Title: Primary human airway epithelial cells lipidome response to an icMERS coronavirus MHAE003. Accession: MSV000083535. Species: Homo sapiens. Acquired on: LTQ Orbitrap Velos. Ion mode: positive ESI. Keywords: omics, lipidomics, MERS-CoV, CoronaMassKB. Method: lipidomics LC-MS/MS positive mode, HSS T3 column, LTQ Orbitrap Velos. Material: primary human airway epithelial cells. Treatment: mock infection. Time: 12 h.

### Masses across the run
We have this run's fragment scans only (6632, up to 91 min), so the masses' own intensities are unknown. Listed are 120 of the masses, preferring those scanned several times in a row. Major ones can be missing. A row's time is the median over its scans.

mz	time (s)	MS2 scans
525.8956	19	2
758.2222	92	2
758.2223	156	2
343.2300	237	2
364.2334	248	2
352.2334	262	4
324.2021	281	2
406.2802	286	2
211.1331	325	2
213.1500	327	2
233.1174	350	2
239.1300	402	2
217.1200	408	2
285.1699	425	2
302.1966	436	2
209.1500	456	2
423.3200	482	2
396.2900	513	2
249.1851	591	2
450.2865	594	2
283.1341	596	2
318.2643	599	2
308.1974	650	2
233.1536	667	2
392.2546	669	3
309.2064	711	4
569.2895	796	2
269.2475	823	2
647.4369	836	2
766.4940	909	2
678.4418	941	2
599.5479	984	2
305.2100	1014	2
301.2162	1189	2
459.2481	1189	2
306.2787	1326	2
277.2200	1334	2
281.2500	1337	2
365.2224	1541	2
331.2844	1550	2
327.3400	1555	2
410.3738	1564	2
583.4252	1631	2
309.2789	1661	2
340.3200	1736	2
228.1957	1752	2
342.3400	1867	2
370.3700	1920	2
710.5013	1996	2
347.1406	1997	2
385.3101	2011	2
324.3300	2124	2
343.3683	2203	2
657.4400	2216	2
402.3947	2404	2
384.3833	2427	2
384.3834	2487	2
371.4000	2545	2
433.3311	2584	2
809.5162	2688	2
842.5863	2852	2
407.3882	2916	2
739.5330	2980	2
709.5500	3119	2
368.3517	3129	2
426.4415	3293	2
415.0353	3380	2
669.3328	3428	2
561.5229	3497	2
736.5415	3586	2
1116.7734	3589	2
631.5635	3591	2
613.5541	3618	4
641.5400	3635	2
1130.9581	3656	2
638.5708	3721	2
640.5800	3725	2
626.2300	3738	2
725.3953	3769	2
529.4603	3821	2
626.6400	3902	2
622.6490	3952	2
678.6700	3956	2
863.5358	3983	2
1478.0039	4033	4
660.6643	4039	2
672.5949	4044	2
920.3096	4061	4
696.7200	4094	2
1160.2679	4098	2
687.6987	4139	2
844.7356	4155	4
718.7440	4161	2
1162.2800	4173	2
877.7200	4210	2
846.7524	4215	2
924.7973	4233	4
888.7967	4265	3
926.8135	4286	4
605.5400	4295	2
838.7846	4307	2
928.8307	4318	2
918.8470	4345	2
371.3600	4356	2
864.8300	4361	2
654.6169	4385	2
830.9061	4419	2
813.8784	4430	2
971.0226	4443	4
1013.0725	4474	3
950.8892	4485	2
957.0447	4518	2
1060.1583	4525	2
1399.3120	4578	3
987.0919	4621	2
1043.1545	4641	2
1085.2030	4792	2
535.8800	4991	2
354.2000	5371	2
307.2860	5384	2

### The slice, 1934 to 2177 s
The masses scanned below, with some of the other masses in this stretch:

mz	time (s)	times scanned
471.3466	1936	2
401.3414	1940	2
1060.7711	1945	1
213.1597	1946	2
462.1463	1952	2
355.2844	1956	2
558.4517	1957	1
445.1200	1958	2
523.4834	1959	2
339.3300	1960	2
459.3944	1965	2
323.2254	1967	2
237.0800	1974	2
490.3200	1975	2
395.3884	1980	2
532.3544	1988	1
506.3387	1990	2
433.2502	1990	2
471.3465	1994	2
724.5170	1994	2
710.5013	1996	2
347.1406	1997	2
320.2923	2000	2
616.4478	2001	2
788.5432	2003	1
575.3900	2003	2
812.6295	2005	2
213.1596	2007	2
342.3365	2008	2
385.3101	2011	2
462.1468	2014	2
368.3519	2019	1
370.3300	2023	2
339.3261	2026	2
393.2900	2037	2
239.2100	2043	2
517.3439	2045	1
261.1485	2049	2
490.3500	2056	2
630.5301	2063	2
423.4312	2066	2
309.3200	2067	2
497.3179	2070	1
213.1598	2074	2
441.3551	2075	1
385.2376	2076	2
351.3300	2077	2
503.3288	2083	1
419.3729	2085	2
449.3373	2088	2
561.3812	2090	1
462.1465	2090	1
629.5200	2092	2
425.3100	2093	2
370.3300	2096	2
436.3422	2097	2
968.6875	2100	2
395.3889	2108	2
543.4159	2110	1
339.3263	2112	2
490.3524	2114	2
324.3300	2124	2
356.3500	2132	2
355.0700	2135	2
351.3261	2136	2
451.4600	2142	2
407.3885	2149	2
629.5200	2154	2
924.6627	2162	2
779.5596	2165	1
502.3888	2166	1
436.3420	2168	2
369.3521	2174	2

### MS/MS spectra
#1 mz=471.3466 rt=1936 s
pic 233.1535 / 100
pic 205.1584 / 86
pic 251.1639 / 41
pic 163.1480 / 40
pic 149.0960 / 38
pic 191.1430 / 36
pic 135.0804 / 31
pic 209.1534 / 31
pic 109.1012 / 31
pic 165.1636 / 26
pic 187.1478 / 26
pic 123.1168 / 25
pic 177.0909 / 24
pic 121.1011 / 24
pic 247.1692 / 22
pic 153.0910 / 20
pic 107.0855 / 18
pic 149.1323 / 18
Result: C30H47O4+; most likely C30H46O4 as [M+H]+. No structure assigned.
Annotated peaks: 107.0855 C8H11+ | 109.1012 C8H13+ | 121.1011 C9H13+ | 123.1168 C9H15+ | 135.0804 C9H11O+ | 149.0960 C10H13O+ | 149.1323 C11H17+ | 153.0910 C9H13O2+ | 163.1480 C12H19+ | 165.1636 C12H21+ | 177.0909 C11H13O2+ | 187.1478 C14H19+ | 191.1430 C13H19O+ | 205.1584 C14H21O+ | 209.1534 C13H21O2+ | 233.1535 C15H21O2+ | 247.1692 C16H23O2+ | 251.1639 C15H23O3+

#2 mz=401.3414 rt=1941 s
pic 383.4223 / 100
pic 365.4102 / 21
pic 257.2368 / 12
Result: Composition C27H45O2+; not identified further. A better scan would help confirm this. Much of the strong signal is not assigned to this ion.

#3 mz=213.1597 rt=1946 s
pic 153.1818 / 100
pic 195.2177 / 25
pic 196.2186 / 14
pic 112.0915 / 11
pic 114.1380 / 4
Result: Composition C11H21N2O2+; not identified further. A better scan would help confirm this. Much of the strong signal is not assigned to this ion.

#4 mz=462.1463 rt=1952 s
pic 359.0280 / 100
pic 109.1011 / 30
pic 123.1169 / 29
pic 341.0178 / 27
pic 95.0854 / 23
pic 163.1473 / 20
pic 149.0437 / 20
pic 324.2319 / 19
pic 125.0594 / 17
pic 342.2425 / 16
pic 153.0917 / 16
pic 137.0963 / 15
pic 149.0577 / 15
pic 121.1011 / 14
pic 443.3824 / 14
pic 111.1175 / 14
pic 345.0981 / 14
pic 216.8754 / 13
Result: By mass alone: 123.1169 C9H15+, 121.1011 C9H13+, 111.1175 C8H15+, 109.1011 C8H13+, 95.0854 C7H11+.

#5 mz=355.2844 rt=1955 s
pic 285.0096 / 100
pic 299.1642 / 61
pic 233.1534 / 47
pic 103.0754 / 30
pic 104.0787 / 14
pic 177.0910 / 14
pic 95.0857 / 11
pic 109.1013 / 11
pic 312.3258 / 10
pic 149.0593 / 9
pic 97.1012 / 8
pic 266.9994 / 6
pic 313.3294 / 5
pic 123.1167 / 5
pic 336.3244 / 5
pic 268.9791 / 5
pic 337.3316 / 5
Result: Tentative composition C21H39O4+. This spectrum alone may not be enough to confirm it.

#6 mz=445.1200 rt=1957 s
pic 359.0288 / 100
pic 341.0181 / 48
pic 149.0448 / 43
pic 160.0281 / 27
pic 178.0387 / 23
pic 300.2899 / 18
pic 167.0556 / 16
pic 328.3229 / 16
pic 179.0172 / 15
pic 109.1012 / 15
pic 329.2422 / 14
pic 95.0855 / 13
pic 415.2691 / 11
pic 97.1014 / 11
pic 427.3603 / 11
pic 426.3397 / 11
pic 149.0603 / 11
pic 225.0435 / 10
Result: By mass alone: 109.1012 C8H13+, 97.1014 C7H13+, 95.0855 C7H11+.

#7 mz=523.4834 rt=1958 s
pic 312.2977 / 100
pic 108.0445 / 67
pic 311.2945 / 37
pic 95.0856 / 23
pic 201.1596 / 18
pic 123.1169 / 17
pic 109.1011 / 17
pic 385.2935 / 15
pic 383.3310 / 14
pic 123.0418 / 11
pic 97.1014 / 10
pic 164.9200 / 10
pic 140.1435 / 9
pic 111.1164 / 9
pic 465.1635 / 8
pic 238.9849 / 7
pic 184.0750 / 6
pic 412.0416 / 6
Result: By mass alone: 140.1435 C9H18N+, 123.1169 C9H15+, 111.1164 C8H15+, 109.1011 C8H13+, 97.1014 C7H13+, 95.0856 C7H11+.

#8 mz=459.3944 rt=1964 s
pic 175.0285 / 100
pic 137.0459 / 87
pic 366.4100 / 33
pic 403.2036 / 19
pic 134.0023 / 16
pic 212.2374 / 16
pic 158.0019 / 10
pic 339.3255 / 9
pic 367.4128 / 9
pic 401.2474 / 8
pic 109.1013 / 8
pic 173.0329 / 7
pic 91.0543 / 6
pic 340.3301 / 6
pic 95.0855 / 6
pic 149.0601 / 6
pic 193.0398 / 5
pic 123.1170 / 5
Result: By mass alone: 123.1170 C9H15+, 109.1013 C8H13+, 95.0855 C7H11+, 91.0543 C7H7+.

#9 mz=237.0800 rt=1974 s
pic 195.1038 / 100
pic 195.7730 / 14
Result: Tentative composition C10H13N4OS+. Much of the strong signal is not assigned to this ion.

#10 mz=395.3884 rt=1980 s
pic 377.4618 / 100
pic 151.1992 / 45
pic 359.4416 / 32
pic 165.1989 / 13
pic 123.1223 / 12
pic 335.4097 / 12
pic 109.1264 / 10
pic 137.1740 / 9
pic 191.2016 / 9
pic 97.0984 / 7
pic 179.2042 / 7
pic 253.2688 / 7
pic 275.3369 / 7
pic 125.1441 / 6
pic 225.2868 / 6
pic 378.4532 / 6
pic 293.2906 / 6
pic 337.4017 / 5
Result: Composition C26H51O2+; not identified further. A better scan would help confirm this. Much of the strong signal is not assigned to this ion.

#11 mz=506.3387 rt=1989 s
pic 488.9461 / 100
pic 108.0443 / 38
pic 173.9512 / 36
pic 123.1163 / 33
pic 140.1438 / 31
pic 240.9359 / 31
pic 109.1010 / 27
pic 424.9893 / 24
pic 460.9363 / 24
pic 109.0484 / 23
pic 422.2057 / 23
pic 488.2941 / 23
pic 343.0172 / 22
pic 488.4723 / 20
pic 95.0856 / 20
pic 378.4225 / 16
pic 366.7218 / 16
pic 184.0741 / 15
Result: By mass alone: 140.1438 C9H18N+, 123.1163 C9H15+, 109.1010 C8H13+, 109.0484 C3H9O4+, 95.0856 C7H11+.

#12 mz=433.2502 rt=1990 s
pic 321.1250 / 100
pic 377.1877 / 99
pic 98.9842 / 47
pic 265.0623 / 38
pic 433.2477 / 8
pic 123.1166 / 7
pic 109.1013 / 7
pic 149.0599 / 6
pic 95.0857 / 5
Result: C25H38O4P+; most likely C25H37O4P as [M+H]+. No structure assigned.
Annotated peaks: 95.0857 C7H11+ | 98.9842 H4O4P+ | 109.1013 C8H13+ | 123.1166 C9H15+ | 265.0623 C13H14O4P+ (C12H24 lost) | 321.1250 C17H22O4P+ (C8H16 lost) | 377.1877 C21H30O4P+ (C4H8 lost) | 433.2477 C25H38O4P+ precursor

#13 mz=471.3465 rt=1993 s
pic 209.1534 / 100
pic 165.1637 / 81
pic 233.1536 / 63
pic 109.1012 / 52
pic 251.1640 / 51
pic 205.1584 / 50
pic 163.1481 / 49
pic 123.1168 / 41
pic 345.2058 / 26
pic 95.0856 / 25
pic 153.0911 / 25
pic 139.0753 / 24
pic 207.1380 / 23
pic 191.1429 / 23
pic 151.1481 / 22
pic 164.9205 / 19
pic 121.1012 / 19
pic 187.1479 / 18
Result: C30H47O4+; most likely C30H46O4 as [M+H]+. No structure assigned.
Annotated peaks: 95.0856 C7H11+ | 109.1012 C8H13+ | 121.1012 C9H13+ | 123.1168 C9H15+ | 139.0753 C8H11O2+ | 151.1481 C11H19+ | 153.0911 C9H13O2+ | 163.1481 C12H19+ | 165.1637 C12H21+ | 187.1479 C14H19+ | 191.1429 C13H19O+ | 205.1584 C14H21O+ | 207.1380 C13H19O2+ | 209.1534 C13H21O2+ | 233.1536 C15H21O2+ | 251.1640 C15H23O3+ | 345.2058 C21H29O4+ (C9H18 lost)

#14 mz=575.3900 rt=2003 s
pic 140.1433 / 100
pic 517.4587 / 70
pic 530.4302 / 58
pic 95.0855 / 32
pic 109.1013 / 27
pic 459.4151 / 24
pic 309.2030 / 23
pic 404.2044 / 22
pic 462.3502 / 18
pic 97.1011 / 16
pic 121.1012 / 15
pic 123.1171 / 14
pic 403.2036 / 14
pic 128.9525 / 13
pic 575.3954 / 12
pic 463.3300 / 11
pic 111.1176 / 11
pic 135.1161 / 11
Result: By mass alone: 140.1433 C9H18N+, 123.1171 C9H15+, 121.1012 C9H13+, 111.1176 C8H15+, 109.1013 C8H13+, 97.1011 C7H13+, 95.0855 C7H11+.

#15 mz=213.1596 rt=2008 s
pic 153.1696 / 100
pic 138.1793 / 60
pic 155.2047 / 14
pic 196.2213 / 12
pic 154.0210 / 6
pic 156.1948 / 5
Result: Composition C11H21N2O2+; not identified further. A better scan would help confirm this. Much of the strong signal is not assigned to this ion.

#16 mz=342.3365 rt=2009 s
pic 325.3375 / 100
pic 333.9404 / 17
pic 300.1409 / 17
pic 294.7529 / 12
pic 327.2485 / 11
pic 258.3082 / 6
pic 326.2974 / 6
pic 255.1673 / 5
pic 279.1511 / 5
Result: Composition C21H44NO2+; not identified further. A better scan would help confirm this. Much of the strong signal is not assigned to this ion.

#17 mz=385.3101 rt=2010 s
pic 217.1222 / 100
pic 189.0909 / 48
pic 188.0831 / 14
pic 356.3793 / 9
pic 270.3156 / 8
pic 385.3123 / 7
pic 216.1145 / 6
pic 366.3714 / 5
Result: Candidate ion formulas, none certain: C26H41O2+ 0.55. If C26H41O2+: assigned ions: 217.1222 C14H17O2+, 189.0909 C12H13O2+.

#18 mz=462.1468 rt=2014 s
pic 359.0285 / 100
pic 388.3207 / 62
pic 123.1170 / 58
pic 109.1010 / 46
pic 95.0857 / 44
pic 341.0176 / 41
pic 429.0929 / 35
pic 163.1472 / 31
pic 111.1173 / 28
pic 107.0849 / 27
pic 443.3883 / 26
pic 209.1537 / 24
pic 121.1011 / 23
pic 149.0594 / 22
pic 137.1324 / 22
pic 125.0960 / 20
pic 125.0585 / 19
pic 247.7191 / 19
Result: Tentative composition C22H30ClNNaO4S+.
Annotated peaks: 95.0857 C7H11+ | 107.0849 C8H11+ | 109.1010 C8H13+ | 111.1173 C8H15+ | 121.1011 C9H13+ | 123.1170 C9H15+ | 125.0585 C7H9O2+ | 125.0960 C8H13O+ | 137.1324 C10H17+ | 149.0594 C9H9O2+ | 163.1472 C12H19+ | 209.1537 C13H21O2+
Candidates for C22H30ClNO4S [M+Na]+, with the chance of each: Cc1cc(Cl)ccc1S(=O)(=O)NCC1C2CCC(CC2)C1C=CCCCC(=O)O 0.38 | something else 0.62

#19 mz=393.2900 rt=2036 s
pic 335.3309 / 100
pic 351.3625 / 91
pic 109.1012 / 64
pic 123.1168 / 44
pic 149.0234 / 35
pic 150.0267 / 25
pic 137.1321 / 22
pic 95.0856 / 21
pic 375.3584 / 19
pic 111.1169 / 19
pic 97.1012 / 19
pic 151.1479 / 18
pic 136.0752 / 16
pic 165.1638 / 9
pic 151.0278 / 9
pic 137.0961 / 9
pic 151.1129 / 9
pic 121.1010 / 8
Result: By mass alone: 165.1638 C12H21+, 151.1479 C11H19+, 151.1129 C10H15O+, 137.1321 C10H17+, 123.1168 C9H15+, 121.1010 C9H13+, 111.1169 C8H15+, 109.1012 C8H13+, 97.1012 C7H13+, 95.0856 C7H11+.

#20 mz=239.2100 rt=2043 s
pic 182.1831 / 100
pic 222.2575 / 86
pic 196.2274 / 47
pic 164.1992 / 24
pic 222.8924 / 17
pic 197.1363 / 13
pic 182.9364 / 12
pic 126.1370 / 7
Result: Composition C14H27N2O+; not identified further. A better scan would help confirm this. Much of the strong signal is not assigned to this ion.

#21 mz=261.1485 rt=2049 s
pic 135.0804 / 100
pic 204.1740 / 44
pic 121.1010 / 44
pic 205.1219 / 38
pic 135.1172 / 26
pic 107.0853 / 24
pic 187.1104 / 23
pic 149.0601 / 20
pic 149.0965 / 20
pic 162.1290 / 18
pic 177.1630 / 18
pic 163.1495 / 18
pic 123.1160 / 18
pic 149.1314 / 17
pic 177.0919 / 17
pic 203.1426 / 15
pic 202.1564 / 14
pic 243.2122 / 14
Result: Tentative composition C16H21O3+.
Annotated peaks: 107.0853 C8H11+ (C8H10O3 lost) | 121.1010 C9H13+ (C7H8O3 lost) | 123.1160 C9H15+ (C7H6O3 lost) | 135.0804 C9H11O+ (C7H10O2 lost) | 135.1172 C10H15+ (C6H6O3 lost) | 149.0601 C9H9O2+ (C7H12O lost) | 149.0965 C10H13O+ (C6H8O2 lost) | 149.1314 C11H17+ (C5H4O3 lost) | 177.0919 C11H13O2+ (C5H8O lost) | 177.1630 C13H21+ (C3O3 lost) | 203.1426 C14H19O+ (C2H2O2 lost) | 205.1219 C13H17O2+ (C3H4O lost)

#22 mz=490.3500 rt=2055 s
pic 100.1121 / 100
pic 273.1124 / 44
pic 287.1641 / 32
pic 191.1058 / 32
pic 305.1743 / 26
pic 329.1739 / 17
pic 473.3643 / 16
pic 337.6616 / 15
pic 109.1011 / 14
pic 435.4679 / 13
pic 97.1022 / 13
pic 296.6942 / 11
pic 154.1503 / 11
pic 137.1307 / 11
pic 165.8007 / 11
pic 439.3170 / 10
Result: By mass alone: 109.1011 C8H13+, 100.1121 C6H14N+, 97.1022 C7H13+.

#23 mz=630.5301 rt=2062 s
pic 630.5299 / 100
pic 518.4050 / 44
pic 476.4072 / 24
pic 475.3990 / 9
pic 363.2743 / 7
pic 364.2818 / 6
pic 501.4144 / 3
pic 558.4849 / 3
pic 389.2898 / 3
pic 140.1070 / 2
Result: Reads as inorganic or metal-containing ion. A better scan would help confirm this.

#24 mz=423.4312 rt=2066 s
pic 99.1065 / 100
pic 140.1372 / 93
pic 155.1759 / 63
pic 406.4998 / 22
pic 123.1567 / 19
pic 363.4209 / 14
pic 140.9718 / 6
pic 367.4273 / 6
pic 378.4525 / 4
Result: Tentative composition C27H55N2O+. A better scan would help confirm this. Much of the strong signal is not assigned to this ion.

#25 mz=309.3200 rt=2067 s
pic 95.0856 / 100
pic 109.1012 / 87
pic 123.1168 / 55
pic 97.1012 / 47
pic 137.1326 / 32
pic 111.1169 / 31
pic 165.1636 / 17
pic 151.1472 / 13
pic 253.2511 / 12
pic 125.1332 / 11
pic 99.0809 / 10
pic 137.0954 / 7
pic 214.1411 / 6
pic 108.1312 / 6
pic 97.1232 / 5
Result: By mass alone: 109.1012 C8H13+, 97.1012 C7H13+, 95.0856 C7H11+.

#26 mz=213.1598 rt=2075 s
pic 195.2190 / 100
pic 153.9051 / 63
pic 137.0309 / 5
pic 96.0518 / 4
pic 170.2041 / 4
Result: Composition C11H21N2O2+; not identified further. A better scan would help confirm this. Much of the strong signal is not assigned to this ion.

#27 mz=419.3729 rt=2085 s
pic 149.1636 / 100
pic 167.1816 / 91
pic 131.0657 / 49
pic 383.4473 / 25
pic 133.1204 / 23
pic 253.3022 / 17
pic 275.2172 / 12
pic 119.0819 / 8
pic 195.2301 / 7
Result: Composition C24H51O5+; not identified further. A better scan would help confirm this. Much of the strong signal is not assigned to this ion.

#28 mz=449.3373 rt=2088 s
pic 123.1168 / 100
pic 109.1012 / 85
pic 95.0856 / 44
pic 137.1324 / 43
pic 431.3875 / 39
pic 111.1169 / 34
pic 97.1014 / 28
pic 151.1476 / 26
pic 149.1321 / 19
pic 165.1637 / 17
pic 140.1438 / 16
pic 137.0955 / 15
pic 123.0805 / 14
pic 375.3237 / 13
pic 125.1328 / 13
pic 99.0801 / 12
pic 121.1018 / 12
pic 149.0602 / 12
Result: Candidate ion formulas, none certain: C26H45N2O4+ 0.56. If right, neutral C26H44N2O4, [M+H]+. If C26H45N2O4+: assigned product ions: 165.1637 C12H21+, 151.1476 C11H19+, 149.1321 C11H17+, 149.0602 C9H9O2+, 140.1438 C9H18N+, 137.1324 C10H17+, 137.0955 C9H13O+, 125.1328 C9H17+, 123.1168 C9H15+, 123.0805 C8H11O+, 121.1018 C9H13+, 111.1169 C8H15+, 109.1012 C8H13+, 99.0801 C6H11O+, 97.1014 C7H13+, 95.0856 C7H11+.

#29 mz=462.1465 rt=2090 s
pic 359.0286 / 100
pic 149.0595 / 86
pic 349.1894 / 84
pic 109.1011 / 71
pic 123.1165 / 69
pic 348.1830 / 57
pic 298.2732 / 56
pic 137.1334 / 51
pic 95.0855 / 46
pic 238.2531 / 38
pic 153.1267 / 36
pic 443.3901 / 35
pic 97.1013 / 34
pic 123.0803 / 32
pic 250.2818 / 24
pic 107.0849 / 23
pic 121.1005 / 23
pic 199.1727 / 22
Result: Tentative composition C22H30ClNNaO4S+.
Annotated peaks: 95.0855 C7H11+ | 97.1013 C7H13+ | 107.0849 C8H11+ | 109.1011 C8H13+ | 121.1005 C9H13+ | 123.0803 C8H11O+ | 123.1165 C9H15+ | 137.1334 C10H17+ | 149.0595 C9H9O2+ | 153.1267 C10H17O+
Candidates for C22H30ClNO4S [M+Na]+, with the chance of each: Cc1cc(Cl)ccc1S(=O)(=O)NCC1C2CCC(CC2)C1C=CCCCC(=O)O 0.38 | something else 0.62

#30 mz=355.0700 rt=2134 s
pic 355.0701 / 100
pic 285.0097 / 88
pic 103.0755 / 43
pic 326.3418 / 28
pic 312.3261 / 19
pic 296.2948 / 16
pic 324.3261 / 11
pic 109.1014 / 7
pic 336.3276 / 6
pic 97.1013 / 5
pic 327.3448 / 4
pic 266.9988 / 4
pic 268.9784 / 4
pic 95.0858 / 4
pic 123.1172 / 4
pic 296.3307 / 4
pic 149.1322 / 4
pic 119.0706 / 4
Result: By mass alone: 109.1014 C8H13+, 97.1013 C7H13+.

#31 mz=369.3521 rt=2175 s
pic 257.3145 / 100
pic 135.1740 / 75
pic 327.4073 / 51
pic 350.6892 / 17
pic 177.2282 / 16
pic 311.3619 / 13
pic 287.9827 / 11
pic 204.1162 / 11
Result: Composition C27H45+; not identified further. A better scan would help confirm this. Much of the strong signal is not assigned to this ion.

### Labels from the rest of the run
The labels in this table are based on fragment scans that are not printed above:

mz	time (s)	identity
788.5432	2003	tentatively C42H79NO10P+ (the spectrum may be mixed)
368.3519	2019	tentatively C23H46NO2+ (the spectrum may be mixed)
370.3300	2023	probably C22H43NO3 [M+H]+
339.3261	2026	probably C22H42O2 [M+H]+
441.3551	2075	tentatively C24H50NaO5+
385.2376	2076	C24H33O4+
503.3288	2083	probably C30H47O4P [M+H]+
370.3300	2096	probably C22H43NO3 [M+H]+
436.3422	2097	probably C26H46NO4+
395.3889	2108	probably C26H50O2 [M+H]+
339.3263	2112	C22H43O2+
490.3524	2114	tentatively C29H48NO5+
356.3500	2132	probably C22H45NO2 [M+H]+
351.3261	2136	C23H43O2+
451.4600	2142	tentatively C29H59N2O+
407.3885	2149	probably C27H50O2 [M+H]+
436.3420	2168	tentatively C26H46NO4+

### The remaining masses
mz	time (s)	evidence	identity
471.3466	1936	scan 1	probably C30H46O4 [M+H]+
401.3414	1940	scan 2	probably C27H45O2+ (the spectrum may be mixed)
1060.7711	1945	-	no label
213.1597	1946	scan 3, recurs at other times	probably C11H21N2O2+ (the spectrum may be mixed) (perhaps background, or a peak's tail)
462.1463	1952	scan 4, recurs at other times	no label (perhaps background, or a peak's tail)
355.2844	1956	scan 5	tentatively C21H39O4+
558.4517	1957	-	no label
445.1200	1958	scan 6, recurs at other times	no label (perhaps background, or a peak's tail)
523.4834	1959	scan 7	no label
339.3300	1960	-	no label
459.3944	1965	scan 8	no label
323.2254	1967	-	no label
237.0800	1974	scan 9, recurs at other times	tentatively C10H13N4OS+ (the spectrum may be mixed) (perhaps background, or a peak's tail)
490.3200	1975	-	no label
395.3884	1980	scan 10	probably C26H51O2+ (the spectrum may be mixed)
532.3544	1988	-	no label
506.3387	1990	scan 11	no label
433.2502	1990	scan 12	probably C25H37O4P [M+H]+
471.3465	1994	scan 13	probably C30H46O4 [M+H]+
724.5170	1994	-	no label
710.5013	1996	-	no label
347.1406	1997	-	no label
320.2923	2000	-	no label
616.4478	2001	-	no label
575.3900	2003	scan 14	no label
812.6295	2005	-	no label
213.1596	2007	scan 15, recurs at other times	probably C11H21N2O2+ (the spectrum may be mixed) (perhaps background, or a peak's tail)
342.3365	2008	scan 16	probably C21H44NO2+ (the spectrum may be mixed)
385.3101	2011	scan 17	no label
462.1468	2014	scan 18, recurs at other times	tentatively C22H30ClNNaO4S+ (perhaps background, or a peak's tail)
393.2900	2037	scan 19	no label
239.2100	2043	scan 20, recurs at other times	probably C14H27N2O+ (the spectrum may be mixed) (perhaps background, or a peak's tail)
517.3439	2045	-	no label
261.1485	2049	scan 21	tentatively C16H21O3+
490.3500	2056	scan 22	no label
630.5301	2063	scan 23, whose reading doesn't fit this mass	no label
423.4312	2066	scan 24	tentatively C27H55N2O+ (the spectrum may be mixed)
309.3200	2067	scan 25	no label
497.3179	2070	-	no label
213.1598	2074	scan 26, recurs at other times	probably C11H21N2O2+ (the spectrum may be mixed) (perhaps background, or a peak's tail)
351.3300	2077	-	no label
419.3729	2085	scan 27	probably C24H51O5+ (the spectrum may be mixed)
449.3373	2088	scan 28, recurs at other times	no label (perhaps background, or a peak's tail)
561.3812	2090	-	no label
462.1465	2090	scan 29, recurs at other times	tentatively C22H30ClNNaO4S+ (perhaps background, or a peak's tail)
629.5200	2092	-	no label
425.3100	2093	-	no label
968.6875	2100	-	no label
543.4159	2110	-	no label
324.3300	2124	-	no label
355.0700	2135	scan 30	no label
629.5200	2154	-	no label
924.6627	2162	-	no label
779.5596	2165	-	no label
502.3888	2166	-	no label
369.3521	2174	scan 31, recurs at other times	probably C27H45+ (the spectrum may be mixed) (perhaps background, or a peak's tail)